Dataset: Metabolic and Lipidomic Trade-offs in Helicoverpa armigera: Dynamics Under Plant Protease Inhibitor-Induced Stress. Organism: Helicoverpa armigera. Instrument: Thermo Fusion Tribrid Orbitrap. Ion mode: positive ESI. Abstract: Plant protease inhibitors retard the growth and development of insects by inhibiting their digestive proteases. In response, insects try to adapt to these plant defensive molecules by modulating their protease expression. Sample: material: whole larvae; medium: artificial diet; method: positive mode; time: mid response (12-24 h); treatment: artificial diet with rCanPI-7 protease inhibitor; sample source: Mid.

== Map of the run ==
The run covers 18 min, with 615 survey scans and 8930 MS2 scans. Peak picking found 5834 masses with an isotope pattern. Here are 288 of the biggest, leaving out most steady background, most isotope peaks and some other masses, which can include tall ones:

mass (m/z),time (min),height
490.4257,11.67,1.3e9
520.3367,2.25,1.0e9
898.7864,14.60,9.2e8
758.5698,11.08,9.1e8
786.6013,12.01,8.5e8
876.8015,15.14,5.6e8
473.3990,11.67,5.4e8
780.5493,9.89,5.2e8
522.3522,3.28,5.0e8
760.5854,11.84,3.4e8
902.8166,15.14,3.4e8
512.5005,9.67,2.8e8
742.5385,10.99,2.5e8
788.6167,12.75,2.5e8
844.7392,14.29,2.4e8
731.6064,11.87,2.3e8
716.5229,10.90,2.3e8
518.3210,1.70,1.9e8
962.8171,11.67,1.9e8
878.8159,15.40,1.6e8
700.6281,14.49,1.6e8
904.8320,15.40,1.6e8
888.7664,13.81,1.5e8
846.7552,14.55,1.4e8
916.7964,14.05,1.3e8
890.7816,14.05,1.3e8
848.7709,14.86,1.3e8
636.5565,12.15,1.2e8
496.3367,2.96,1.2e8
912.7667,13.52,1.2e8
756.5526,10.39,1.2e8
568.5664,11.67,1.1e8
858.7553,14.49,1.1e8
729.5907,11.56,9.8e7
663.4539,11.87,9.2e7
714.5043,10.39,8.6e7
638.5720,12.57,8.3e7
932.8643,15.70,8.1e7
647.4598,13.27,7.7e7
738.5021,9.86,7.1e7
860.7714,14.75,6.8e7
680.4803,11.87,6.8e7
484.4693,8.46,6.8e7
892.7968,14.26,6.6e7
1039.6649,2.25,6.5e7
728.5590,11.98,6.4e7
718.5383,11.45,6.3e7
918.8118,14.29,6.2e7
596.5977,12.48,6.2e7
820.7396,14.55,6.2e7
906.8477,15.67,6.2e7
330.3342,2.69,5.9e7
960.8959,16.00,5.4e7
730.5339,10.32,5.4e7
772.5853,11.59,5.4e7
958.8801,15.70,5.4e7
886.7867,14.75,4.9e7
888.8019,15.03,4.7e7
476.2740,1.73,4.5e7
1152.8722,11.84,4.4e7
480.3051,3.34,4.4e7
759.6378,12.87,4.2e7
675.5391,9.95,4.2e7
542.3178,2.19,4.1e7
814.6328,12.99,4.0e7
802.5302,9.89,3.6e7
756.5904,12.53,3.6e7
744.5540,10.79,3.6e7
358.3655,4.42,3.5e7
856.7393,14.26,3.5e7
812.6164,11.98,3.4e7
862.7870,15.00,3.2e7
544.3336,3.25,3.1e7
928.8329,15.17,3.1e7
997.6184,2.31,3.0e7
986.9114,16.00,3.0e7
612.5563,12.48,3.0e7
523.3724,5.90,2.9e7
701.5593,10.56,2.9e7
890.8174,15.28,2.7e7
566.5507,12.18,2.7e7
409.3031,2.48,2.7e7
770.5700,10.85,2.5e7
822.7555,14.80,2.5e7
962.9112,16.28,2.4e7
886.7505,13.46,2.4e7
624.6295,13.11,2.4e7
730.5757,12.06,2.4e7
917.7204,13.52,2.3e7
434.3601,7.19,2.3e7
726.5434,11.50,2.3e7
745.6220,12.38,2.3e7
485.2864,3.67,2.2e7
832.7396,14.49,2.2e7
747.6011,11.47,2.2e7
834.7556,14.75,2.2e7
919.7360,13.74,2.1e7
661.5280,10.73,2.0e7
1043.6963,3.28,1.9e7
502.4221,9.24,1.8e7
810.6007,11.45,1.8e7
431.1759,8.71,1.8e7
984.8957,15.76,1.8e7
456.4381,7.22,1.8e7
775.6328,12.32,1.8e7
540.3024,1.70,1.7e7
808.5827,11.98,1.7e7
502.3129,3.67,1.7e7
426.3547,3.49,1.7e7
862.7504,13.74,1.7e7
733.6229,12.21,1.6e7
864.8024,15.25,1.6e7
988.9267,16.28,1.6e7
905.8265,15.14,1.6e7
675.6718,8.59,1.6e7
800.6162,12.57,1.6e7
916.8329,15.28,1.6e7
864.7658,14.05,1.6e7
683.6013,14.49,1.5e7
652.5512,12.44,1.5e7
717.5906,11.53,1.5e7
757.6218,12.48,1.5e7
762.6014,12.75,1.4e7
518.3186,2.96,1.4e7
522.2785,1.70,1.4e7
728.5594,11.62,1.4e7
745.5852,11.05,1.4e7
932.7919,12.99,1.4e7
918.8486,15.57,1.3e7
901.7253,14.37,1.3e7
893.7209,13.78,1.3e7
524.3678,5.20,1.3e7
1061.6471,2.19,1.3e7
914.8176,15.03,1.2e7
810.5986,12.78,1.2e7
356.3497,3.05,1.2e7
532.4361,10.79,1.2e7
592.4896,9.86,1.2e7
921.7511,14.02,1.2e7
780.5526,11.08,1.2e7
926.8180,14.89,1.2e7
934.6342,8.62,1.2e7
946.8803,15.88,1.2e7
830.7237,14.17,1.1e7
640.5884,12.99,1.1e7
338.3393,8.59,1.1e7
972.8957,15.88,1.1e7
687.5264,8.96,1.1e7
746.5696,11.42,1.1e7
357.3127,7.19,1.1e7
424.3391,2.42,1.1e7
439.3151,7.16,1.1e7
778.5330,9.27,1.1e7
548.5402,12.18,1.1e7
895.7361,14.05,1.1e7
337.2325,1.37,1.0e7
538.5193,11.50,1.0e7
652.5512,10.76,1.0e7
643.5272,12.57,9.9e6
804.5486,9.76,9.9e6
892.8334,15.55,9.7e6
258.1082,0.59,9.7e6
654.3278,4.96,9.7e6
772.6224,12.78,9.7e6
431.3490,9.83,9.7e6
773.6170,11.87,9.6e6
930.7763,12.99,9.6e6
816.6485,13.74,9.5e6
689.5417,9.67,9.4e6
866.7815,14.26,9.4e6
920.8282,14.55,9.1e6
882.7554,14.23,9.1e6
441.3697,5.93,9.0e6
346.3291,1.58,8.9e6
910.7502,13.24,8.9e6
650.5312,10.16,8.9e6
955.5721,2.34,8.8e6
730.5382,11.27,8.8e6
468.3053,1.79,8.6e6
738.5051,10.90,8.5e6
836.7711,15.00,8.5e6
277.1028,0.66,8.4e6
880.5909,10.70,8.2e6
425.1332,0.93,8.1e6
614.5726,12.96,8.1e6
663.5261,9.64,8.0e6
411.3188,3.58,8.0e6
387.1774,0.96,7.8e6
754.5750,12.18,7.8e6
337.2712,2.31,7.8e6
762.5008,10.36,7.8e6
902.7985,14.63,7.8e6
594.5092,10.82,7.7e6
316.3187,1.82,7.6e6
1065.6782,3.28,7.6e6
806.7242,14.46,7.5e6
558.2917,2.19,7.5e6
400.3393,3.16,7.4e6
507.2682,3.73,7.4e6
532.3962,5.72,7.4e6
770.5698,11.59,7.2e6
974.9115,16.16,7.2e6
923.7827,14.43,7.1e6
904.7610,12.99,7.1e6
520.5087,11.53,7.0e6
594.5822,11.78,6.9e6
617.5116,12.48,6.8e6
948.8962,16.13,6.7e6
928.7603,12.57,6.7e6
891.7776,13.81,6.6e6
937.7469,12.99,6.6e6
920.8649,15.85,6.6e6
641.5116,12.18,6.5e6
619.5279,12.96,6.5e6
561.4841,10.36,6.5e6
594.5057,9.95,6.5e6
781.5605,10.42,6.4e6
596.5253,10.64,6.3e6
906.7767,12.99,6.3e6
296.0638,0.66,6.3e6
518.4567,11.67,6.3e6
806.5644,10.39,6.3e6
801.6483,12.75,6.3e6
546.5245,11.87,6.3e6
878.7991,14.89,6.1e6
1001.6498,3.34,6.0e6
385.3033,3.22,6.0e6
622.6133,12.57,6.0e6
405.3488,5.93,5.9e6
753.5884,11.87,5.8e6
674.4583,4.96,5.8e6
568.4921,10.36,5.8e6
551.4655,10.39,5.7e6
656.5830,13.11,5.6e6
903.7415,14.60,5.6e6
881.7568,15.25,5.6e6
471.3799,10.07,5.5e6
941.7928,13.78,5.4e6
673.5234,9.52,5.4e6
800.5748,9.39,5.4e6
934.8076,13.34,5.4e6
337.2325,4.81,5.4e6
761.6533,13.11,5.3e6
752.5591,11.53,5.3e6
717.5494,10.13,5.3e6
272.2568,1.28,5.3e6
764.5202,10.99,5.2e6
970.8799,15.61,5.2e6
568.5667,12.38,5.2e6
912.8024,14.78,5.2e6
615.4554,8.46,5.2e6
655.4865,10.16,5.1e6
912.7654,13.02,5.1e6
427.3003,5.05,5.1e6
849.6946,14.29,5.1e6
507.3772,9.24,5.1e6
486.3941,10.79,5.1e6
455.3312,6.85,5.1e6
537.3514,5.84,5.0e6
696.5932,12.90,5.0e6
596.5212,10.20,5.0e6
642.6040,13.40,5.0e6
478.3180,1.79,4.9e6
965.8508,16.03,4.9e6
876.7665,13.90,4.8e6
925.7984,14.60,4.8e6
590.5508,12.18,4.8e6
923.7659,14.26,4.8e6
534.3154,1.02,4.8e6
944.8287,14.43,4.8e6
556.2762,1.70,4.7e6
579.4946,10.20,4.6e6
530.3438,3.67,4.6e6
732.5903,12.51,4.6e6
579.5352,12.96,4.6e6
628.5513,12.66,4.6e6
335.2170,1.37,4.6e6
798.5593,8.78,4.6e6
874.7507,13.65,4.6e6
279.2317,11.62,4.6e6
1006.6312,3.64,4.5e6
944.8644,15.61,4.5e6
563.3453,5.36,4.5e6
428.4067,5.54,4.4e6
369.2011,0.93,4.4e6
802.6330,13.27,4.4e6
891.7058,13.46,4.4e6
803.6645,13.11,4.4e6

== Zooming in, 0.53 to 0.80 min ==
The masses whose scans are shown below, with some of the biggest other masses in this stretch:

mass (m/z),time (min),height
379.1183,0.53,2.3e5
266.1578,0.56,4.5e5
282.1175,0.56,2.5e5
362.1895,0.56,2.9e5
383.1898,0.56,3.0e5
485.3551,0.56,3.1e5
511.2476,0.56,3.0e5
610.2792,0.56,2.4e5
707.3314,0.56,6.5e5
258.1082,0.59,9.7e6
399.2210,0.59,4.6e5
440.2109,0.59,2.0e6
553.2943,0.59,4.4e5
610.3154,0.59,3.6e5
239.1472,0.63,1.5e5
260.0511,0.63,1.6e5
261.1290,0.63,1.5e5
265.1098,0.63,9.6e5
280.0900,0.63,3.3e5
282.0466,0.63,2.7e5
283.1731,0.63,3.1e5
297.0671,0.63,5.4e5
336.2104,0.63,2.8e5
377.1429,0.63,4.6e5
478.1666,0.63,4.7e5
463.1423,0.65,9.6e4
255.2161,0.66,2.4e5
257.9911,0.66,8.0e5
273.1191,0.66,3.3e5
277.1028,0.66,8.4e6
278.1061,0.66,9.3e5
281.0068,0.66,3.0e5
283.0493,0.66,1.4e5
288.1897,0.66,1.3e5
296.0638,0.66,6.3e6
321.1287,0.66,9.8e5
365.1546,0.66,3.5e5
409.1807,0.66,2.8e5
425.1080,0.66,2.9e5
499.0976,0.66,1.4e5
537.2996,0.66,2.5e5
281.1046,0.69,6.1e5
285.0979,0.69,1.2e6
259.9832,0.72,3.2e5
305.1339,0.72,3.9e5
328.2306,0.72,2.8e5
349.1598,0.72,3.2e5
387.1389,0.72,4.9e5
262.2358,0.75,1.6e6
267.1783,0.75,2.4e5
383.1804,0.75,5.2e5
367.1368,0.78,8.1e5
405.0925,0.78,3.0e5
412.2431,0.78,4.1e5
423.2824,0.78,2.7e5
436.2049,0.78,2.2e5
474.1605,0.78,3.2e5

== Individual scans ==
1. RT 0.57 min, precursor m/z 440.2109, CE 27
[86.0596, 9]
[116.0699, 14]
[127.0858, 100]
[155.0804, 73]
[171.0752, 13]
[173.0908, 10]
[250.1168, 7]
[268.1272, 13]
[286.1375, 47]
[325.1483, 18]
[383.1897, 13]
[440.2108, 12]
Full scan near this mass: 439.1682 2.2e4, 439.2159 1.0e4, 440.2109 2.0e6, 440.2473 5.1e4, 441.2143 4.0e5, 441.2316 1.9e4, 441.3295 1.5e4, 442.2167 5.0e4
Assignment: [M+H]+ of C19H29N5O7; probably NCC(=O)N1CCCC1C(=O)N1CC(O)CC1C(=O)NCC(=O)N1CCCC1C(=O)O or a near isomer. Confidence 0.72.
Peaks:
86.0596: C4H8NO+
116.0699: C5H10NO2+
127.0858: C6H11N2O+
155.0804: C7H11N2O2+
171.0752: C7H11N2O3+
173.0908: C7H13N2O3+
250.1168: C12H16N3O3+
268.1272: C12H18N3O4+
286.1375: C12H20N3O5+
325.1483: C14H21N4O5+
383.1897: C17H27N4O6+
440.2108: precursor

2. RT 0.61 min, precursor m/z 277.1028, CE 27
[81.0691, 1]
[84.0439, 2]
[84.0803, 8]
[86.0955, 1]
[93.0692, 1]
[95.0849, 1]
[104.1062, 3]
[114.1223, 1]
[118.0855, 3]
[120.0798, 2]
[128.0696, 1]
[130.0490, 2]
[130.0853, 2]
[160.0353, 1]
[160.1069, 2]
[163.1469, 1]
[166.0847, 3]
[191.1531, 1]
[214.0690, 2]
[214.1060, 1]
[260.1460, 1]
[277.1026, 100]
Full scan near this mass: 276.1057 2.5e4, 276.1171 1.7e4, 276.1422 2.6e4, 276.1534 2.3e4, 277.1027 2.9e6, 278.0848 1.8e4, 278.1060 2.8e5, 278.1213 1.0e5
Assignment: Tentatively .gamma.-Glutamyl-L-glutamic Acid, NC(CCC(=O)NC(CCC(=O)O)C(=O)O)C(=O)O or a related isomer (C10H16N2O7, [M+H]+). This spectrum alone may not be enough to confirm it. Confidence 0.51.
Peaks:
81.0691: C6H9+
84.0439: C4H6NO+
84.0803: C5H10N+
86.0955: C5H12N+
93.0692: C7H9+
95.0849: C7H11+
104.1062: C5H14NO+
118.0855: C5H12NO2+
120.0798: C8H10N+
128.0696: C6H10NO2+
130.0490: C5H8NO3+
130.0853: C6H12NO2+
166.0847: C9H12NO2+
214.0690: C9H12NO5+
277.1026: precursor
Structure candidates for C10H16N2O7 [M+H]+, most likely first:
.gamma.-Glutamyl-L-glutamic Acid, NC(CCC(=O)NC(CCC(=O)O)C(=O)O)C(=O)O 0.31
Glu-glu, NC(CCC(=O)O)C(=O)NC(CCC(=O)O)C(=O)O 0.05
something else 0.64

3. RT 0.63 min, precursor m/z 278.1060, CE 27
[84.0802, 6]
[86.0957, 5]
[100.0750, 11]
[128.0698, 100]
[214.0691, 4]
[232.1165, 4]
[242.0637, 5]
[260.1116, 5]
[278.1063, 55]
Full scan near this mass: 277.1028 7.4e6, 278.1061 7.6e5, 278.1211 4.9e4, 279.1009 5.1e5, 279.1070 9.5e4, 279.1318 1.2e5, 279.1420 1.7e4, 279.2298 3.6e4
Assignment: Candidate ion formulas, none certain: C11H20NO5S+, score 0.69. If right, neutral C11H19NO5S, [M+H]+. If C11H20NO5S+: fragments: 232.1165 C10H18NO5+, 214.0691 C9H12NO5+, 128.0698 C6H10NO2+, 100.0750 C5H10NO+, 86.0957 C5H12N+, 84.0802 C5H10N+. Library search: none.

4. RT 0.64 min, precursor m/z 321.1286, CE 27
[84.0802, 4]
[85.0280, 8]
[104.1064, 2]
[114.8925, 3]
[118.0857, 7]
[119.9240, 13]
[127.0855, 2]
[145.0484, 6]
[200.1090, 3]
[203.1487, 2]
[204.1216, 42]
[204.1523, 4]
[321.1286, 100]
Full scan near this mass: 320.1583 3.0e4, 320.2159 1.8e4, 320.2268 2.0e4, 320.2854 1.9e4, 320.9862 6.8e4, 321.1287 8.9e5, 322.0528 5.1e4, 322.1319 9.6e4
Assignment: Low-mass fragments fit 118.0857 C5H12NO2+, 104.1064 C5H14NO+, 85.0280 C4H5O2+, 84.0802 C5H10N+. No formula scored well. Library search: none.

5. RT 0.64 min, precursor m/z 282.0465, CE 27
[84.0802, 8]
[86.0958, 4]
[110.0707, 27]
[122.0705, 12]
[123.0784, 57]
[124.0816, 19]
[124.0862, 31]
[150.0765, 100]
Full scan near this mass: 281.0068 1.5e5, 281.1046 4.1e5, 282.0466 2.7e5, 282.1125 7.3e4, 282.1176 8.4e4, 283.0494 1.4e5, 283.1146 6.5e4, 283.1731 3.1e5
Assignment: No formula scored well. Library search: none. The spectrum may be mixed.

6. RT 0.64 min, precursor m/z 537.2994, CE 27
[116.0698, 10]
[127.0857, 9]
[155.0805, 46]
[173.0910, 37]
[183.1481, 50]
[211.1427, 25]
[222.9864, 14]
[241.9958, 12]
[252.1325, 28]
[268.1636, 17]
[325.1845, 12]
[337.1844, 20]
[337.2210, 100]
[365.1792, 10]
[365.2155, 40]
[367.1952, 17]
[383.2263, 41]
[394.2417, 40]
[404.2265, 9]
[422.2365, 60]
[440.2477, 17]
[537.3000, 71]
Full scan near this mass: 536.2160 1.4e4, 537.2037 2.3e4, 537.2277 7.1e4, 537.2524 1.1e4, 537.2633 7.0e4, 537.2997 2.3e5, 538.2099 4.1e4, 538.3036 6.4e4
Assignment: Tentatively CCC(C)C(NC(=O)C1CCCN1C(=O)CNC(=O)C1CCCN1)C(=O)NCC(=O)N1CCCC1C(=O)O or a related isomer (C25H40N6O7, [M+H]+). Confidence 0.52. Class: Polypeptides.
Peaks:
116.0698: C5H10NO2+
127.0857: C6H11N2O+
155.0805: C7H11N2O2+
173.0910: C7H13N2O3+
183.1481: C10H19N2O+
211.1427: C11H19N2O2+
252.1325: C12H18N3O3+
268.1636: C13H22N3O3+
325.1845: C15H25N4O4+
337.1844: C16H25N4O4+
365.1792: C17H25N4O5+
367.1952: C17H27N4O5+
383.2263: C18H31N4O5+
394.2417: C19H32N5O4+
404.2265: C20H30N5O4+
422.2365: C20H32N5O5+
440.2477: C20H34N5O6+
537.3000: precursor
Structure candidates for C25H40N6O7 [M+H]+, most likely first:
CCC(C)C(NC(=O)C1CCCN1C(=O)CNC(=O)C1CCCN1)C(=O)NCC(=O)N1CCCC1C(=O)O 0.29
CC(C)CC(NC(=O)C1CCCN1C(=O)CNC(=O)C1CCCN1)C(=O)NCC(=O)N1CCCC1C(=O)O (in silico) 0.07
something else 0.64

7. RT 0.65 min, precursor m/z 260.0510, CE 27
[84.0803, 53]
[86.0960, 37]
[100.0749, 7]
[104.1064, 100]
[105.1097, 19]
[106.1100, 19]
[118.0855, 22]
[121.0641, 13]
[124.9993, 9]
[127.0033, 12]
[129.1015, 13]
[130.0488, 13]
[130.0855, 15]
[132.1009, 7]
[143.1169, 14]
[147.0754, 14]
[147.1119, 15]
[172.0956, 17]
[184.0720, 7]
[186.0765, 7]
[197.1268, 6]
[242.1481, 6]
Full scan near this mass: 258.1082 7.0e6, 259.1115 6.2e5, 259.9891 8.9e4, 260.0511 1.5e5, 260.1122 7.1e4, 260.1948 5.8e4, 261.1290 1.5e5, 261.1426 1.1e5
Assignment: Low-mass fragments fit 118.0855 C5H12NO2+, 104.1064 C5H14NO+. Commonly read as 104.1064 (choline), though other structures fit. No formula scored well. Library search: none. The spectrum may be mixed.

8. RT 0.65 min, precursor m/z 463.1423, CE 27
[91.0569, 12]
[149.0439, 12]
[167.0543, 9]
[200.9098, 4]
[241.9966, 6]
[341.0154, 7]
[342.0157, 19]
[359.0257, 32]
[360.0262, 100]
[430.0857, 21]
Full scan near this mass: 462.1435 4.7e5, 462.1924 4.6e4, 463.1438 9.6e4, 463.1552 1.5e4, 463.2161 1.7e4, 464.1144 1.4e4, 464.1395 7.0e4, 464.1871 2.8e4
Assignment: Likely siloxane background ion. This scan alone may not settle the call. Confidence 0.93.

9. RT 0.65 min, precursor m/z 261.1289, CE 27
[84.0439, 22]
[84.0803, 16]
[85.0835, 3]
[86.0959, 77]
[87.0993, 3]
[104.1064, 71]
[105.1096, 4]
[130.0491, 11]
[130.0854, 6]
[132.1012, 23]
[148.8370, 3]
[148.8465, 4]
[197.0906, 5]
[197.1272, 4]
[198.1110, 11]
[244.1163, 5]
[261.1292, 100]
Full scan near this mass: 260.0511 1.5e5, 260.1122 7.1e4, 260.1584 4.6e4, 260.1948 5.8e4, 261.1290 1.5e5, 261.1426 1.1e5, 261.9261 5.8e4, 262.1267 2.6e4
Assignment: No formula scored well. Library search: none. The spectrum may be mixed.

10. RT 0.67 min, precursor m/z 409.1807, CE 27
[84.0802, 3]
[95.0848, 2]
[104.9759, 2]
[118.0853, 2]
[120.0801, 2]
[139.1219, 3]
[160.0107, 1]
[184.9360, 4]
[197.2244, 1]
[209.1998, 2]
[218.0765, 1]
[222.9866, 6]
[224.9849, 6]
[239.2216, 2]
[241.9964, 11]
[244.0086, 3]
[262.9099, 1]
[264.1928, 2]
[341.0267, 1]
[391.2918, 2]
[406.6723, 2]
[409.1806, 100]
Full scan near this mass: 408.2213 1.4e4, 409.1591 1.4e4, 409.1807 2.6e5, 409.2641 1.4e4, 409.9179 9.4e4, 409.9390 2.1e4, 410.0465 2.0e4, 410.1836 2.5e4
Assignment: Low-mass fragments fit 120.0801 C8H10N+, 118.0853 C5H12NO2+, 95.0848 C7H11+, 84.0802 C5H10N+. Commonly read as 84.0802 (lysine or pipecolate immonium), though other structures fit. No formula scored well. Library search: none.

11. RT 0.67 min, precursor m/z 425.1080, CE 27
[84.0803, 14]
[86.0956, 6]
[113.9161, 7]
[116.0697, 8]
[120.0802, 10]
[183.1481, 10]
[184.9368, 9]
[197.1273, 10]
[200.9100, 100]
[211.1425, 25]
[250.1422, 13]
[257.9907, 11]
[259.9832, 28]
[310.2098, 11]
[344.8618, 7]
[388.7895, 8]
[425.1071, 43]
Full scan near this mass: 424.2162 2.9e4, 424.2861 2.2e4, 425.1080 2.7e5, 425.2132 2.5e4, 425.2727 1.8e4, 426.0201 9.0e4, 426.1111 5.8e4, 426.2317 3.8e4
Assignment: Low-mass fragments fit 120.0802 C8H10N+, 116.0697 C5H10NO2+, 86.0956 C5H12N+, 84.0803 C5H10N+. No formula scored well. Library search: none.

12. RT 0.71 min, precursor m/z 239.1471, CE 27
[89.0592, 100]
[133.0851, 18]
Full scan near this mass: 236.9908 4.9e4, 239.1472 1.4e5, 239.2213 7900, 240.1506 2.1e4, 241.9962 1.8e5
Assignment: Tentatively pentaethylene glycol, OCCOCCOCCOCCOCCO (C10H22O6, [M+H]+). Confidence 0.56. Class: Organooxygen compounds.
Peaks:
89.0592: C4H9O2+
133.0851: C6H13O3+
Structure candidates for C10H22O6 [M+H]+, most likely first:
pentaethylene glycol, OCCOCCOCCOCCOCCO 0.56
something else 0.44

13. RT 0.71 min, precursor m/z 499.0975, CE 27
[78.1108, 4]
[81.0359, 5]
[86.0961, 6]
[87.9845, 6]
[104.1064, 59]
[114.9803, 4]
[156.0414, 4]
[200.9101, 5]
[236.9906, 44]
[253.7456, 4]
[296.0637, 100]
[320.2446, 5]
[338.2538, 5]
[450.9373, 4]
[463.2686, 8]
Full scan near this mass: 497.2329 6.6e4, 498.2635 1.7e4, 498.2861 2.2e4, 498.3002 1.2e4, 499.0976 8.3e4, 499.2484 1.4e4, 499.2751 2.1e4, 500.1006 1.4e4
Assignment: Low-mass fragments fit 104.1064 C5H14NO+, 86.0961 C5H12N+. Commonly read as 104.1064 (choline), though other structures fit. No formula scored well. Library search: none.

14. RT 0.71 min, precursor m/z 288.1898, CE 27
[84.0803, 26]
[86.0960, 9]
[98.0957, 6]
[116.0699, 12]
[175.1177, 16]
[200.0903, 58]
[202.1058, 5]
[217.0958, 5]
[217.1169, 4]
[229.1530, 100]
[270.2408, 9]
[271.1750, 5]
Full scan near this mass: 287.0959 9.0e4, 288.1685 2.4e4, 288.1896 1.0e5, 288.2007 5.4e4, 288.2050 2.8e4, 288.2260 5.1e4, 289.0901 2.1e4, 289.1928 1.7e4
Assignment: Low-mass fragments fit 116.0699 C5H10NO2+, 98.0957 C6H12N+, 86.0960 C5H12N+, 84.0803 C5H10N+. Commonly read as 84.0803 (lysine or pipecolate immonium), though other structures fit. No formula scored well. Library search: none. The spectrum may be mixed.

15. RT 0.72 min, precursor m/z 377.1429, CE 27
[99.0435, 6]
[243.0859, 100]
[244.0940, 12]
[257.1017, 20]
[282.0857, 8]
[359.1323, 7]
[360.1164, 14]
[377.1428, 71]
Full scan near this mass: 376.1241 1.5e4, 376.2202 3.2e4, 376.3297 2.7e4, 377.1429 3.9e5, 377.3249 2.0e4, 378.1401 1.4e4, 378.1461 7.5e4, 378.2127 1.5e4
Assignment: [M+H]+ of C17H20N4O6, probably Riboflavin, Cc1cc2nc3c(=O)[nH]c(=O)nc-3n(CC(O)C(O)C(O)CO)c2cc1C. Confidence 0.85. Class: Pteridines and derivatives.
Peaks:
99.0435: C5H7O2+
282.0857: C15H12N3O3+
359.1323: C17H19N4O5+
360.1164: C17H18N3O6+
377.1428: precursor
Structure candidates for C17H20N4O6 [M+H]+, most likely first:
Riboflavin, Cc1cc2nc3c(=O)[nH]c(=O)nc-3n(CC(O)C(O)C(O)CO)c2cc1C 0.85
something else 0.15

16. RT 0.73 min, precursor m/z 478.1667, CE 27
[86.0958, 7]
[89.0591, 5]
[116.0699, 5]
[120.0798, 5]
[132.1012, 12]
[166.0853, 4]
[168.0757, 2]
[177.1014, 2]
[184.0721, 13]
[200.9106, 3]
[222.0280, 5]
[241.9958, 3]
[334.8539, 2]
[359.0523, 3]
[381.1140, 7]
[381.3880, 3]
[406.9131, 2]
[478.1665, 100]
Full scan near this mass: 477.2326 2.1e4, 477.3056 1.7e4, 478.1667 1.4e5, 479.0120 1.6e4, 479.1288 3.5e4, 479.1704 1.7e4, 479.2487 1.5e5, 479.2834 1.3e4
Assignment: Appears at about the same time as scan 1, and the two masses fit one molecule, C19H29N5O7, as [M+H]+ there and [M+K]+ here. Going by this scan only: Low-mass fragments fit 116.0699 C5H10NO2+, 89.0591 C4H9O2+, 86.0958 C5H12N+. Commonly read as 89.0591 (polyethylene glycol unit), though other structures fit. Candidate ion formulas, none certain: C18H28N3O12+, score 0.17. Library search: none.

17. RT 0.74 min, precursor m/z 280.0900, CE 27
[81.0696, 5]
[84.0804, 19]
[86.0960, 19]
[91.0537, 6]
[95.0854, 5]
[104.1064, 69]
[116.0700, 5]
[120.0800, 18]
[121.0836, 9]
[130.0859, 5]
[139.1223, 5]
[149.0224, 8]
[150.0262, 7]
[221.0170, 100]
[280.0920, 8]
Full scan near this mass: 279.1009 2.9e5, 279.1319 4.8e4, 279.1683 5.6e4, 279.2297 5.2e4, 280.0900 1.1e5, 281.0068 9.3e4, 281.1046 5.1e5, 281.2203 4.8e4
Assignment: [M+Na]+ of C8H20NO6P; probably Glycero-3-phosphocholine, C[N+](C)(C)CCOP(=O)([O-])OCC(O)CO or a near isomer. Confidence 0.71. The spectrum may be mixed.
Peaks:
81.0696: C6H9+
84.0804: C5H10N+
86.0960: C5H12N+
91.0537: C7H7+
95.0854: C7H11+
104.1064: C5H14NO+
116.0700: C5H10NO2+
120.0800: C8H10N+
130.0859: C6H12NO2+
221.0170: C5H11NaO6P+
280.0920: precursor
Structure candidates for C8H20NO6P [M+Na]+, most likely first:
Glycero-3-phosphocholine, C[N+](C)(C)CCOP(=O)([O-])OCC(O)CO 0.36
beta-glycerylphosphocholine, C[N+](C)(C)CCOP(=O)([O-])OC(CO)CO 0.07
something else 0.57

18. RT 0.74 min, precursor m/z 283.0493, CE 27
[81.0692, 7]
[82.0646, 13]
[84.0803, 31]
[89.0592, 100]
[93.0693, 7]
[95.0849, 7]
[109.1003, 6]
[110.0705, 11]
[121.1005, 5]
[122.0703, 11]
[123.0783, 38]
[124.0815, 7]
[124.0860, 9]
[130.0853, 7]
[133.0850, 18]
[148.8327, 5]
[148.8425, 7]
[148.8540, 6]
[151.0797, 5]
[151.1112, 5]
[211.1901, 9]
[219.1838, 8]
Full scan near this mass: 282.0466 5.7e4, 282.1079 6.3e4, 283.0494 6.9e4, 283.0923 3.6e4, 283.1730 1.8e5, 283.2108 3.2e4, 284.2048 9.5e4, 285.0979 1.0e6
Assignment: Low-mass fragments fit 95.0849 C7H11+, 93.0693 C7H9+, 89.0592 C4H9O2+, 82.0646 C5H8N+, 81.0692 C6H9+. Commonly read as 89.0592 (polyethylene glycol unit), though other structures fit. Candidate ion formulas, none certain: C10H11N4O4S+, score 0.26. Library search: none. The spectrum may be mixed.

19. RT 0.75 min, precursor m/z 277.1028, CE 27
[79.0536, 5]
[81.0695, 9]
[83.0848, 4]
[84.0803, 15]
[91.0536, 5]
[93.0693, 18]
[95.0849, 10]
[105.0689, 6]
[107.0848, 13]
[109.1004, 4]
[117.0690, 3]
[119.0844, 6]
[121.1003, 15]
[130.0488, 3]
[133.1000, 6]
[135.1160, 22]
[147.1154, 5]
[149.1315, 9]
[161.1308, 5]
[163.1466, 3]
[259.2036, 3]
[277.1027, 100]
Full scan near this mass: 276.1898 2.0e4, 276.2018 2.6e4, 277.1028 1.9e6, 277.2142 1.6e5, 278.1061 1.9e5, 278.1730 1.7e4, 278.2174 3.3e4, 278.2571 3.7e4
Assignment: Appears at about the same time as scan 12, and the two masses fit one molecule, C10H22O6, as [M+H]+ there and [M+K]+ here. From this scan alone: Tentative composition C10H17N2O7+. This spectrum alone may not be enough to confirm it. Confidence 0.68.
Peaks:
79.0536: C6H7+
81.0695: C6H9+
83.0848: C6H11+
84.0803: C5H10N+
91.0536: C7H7+
93.0693: C7H9+
95.0849: C7H11+
105.0689: C8H9+
107.0848: C8H11+
109.1004: C8H13+
117.0690: C9H9+
119.0844: C9H11+
121.1003: C9H13+
130.0488: C5H8NO3+
277.1027: precursor
Structure candidates for C10H16N2O7 [M+H]+, most likely first:
.gamma.-Glutamyl-L-glutamic Acid, NC(CCC(=O)NC(CCC(=O)O)C(=O)O)C(=O)O 0.07
Glu-glu, NC(CCC(=O)O)C(=O)NC(CCC(=O)O)C(=O)O 0.04
something else 0.89

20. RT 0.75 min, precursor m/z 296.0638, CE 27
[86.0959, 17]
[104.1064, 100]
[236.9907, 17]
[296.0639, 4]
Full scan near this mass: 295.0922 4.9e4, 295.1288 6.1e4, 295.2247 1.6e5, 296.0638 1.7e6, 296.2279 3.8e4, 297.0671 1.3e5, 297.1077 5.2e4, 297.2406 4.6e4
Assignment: Appears at about the same time as scan 17, and the two masses fit one molecule, C8H20NO6P, as [M+Na]+ there and [M+K]+ here. [M+K]+ of C8H20NO6P, probably Glycero-3-phosphocholine, C[N+](C)(C)CCOP(=O)([O-])OCC(O)CO. Confidence 0.87. Class: Glycerophospholipids.
Peaks:
86.0959: C5H12N+
104.1064: C5H14NO+ choline
236.9907: C5H11KO6P+ from *CCOP(=O)([O-])OCC(O)CO
296.0639: precursor
Structure candidates for C8H20NO6P [M+K]+, most likely first:
Glycero-3-phosphocholine, C[N+](C)(C)CCOP(=O)([O-])OCC(O)CO 0.87
something else 0.13

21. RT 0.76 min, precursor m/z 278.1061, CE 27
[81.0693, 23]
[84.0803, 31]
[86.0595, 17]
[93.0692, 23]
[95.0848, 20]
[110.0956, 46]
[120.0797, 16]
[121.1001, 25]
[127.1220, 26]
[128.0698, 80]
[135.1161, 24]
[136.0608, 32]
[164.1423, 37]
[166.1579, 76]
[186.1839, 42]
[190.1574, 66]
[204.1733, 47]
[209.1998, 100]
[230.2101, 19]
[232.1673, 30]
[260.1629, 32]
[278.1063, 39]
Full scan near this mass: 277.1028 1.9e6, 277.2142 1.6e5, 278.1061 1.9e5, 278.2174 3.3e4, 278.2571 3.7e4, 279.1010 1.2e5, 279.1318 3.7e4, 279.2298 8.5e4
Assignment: Low-mass fragments fit 135.1161 C10H15+, 110.0956 C7H12N+, 95.0848 C7H11+, 93.0692 C7H9+, 86.0595 C4H8NO+, 84.0803 C5H10N+, 81.0693 C6H9+. Commonly read as 84.0803 (lysine or pipecolate immonium), though other structures fit. No formula scored well. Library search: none.

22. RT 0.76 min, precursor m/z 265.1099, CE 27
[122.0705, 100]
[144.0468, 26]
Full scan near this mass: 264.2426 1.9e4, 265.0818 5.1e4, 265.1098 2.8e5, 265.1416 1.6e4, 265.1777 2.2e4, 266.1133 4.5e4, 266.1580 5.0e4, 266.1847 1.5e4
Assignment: Ion formula C12H17N4OS+; adduct and structure open. Confidence 1.00. Class: Diazines.
Peaks:
122.0705: C6H8N3+
144.0468: C6H10NOS+

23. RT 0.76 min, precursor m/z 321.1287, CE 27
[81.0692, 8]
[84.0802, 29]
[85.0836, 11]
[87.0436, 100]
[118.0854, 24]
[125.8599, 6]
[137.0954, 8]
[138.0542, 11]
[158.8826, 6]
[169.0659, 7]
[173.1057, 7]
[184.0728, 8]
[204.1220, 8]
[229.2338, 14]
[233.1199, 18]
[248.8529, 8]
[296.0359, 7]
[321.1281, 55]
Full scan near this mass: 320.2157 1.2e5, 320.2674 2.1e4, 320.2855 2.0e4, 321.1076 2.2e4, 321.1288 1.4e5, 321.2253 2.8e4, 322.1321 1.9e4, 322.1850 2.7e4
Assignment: Low-mass fragments fit 118.0854 C5H12NO2+, 87.0436 C4H7O2+, 84.0802 C5H10N+, 81.0692 C6H9+. Commonly read as 84.0802 (lysine or pipecolate immonium), though other structures fit. Candidate ion formulas, none certain: C12H21N2O8+, score 0.21. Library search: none.

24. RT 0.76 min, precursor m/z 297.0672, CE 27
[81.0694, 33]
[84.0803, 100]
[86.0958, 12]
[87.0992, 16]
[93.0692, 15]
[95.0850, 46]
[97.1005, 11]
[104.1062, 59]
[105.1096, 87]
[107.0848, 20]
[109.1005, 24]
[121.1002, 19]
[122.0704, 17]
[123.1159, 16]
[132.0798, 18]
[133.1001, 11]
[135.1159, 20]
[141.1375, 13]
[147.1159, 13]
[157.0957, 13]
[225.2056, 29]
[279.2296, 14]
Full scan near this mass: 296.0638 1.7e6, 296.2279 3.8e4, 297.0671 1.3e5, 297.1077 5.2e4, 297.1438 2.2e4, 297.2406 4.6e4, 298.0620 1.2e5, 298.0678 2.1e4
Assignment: Low-mass fragments fit 95.0850 C7H11+, 93.0692 C7H9+, 86.0958 C5H12N+, 84.0803 C5H10N+, 81.0694 C6H9+. Commonly read as 84.0803 (lysine or pipecolate immonium), though other structures fit. No formula scored well. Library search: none. The spectrum may be mixed.

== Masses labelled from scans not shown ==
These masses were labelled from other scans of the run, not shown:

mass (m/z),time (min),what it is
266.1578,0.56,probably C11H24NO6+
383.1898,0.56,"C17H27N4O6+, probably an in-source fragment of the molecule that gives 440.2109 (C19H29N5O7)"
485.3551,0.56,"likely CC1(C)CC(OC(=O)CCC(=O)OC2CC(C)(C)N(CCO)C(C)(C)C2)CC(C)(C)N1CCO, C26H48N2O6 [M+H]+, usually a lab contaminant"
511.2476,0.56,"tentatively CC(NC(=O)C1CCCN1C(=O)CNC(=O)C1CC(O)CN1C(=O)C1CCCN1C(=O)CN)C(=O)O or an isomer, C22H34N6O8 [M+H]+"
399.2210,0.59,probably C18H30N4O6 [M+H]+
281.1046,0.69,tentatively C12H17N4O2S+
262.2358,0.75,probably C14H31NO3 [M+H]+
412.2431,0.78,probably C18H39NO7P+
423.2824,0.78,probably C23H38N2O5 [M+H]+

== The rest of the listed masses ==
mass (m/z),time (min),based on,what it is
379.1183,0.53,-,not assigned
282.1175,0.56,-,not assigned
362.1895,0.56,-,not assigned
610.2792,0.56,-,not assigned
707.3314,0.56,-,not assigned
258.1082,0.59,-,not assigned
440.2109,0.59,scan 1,"likely NCC(=O)N1CCCC1C(=O)N1CC(O)CC1C(=O)NCC(=O)N1CCCC1C(=O)O or an isomer, C19H29N5O7 [M+H]+"
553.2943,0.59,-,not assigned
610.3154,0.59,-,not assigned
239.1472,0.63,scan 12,"tentatively pentaethylene glycol, C10H22O6 [M+H]+, usually a lab contaminant"
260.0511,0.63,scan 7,not assigned
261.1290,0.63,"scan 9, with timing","probably [M+Na]+ of the molecule that gives 239.1472 (tentatively pentaethylene glycol), usually a lab contaminant"
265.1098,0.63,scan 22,C12H17N4OS+
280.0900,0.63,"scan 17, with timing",probably [M+Na]+ of the molecule that gives 296.0638 (likely Glycero-3-phosphocholine)
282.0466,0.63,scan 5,not assigned
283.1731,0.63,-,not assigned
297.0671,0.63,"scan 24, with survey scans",probably an isotope peak of 296.0638
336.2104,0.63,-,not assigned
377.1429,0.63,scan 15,"likely Riboflavin, C17H20N4O6 [M+H]+"
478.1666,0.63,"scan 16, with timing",probably [M+K]+ of the molecule that gives 440.2109 (C19H29N5O7)
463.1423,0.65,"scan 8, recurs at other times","probably a siloxane background ion (perhaps background, or a peak's tail)"
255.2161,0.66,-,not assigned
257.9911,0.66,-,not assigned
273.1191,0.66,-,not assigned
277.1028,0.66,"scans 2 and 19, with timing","tentatively .gamma.-Glutamyl-L-glutamic Acid or an isomer, C10H16N2O7 [M+H]+, though it may just be [M+K]+ of the molecule that gives 239.1472 (tentatively pentaethylene glycol), usually a lab contaminant"
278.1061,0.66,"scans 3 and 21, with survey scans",probably an isotope peak of 277.1028
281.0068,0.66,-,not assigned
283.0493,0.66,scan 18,not assigned
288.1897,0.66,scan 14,not assigned
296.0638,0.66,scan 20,"likely Glycero-3-phosphocholine, C8H20NO6P [M+K]+"
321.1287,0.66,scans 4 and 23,not assigned
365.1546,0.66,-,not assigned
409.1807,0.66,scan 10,not assigned
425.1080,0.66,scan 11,not assigned
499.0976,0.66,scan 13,not assigned
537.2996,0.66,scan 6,"tentatively CCC(C)C(NC(=O)C1CCCN1C(=O)CNC(=O)C1CCCN1)C(=O)NCC(=O)N1CCCC1C(=O)O or an isomer, C25H40N6O7 [M+H]+"
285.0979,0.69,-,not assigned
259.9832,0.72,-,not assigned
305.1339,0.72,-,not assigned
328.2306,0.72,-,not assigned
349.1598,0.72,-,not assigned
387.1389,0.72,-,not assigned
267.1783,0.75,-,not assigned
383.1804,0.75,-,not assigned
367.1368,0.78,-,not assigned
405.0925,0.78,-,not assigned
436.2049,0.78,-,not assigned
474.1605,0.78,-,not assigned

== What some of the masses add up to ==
- At 0.59 min, 3 masses probably come from one molecule, likely NCC(=O)N1CCCC1C(=O)N1CC(O)CC1C(=O)NCC(=O)N1CCCC1C(=O)O or an isomer (C19H29N5O7): 440.2109 [M+H]+, 478.1666 [M+K]+ and 383.1898 fragment.
- At 0.63 min, 2 masses probably come from one molecule, tentatively pentaethylene glycol (C10H22O6), usually a lab contaminant: 239.1472 [M+H]+ and 261.1290 [M+Na]+.
- At 0.66 min, 2 masses probably come from one molecule, likely Glycero-3-phosphocholine (C8H20NO6P): 296.0638 [M+K]+ and 280.0900 [M+Na]+.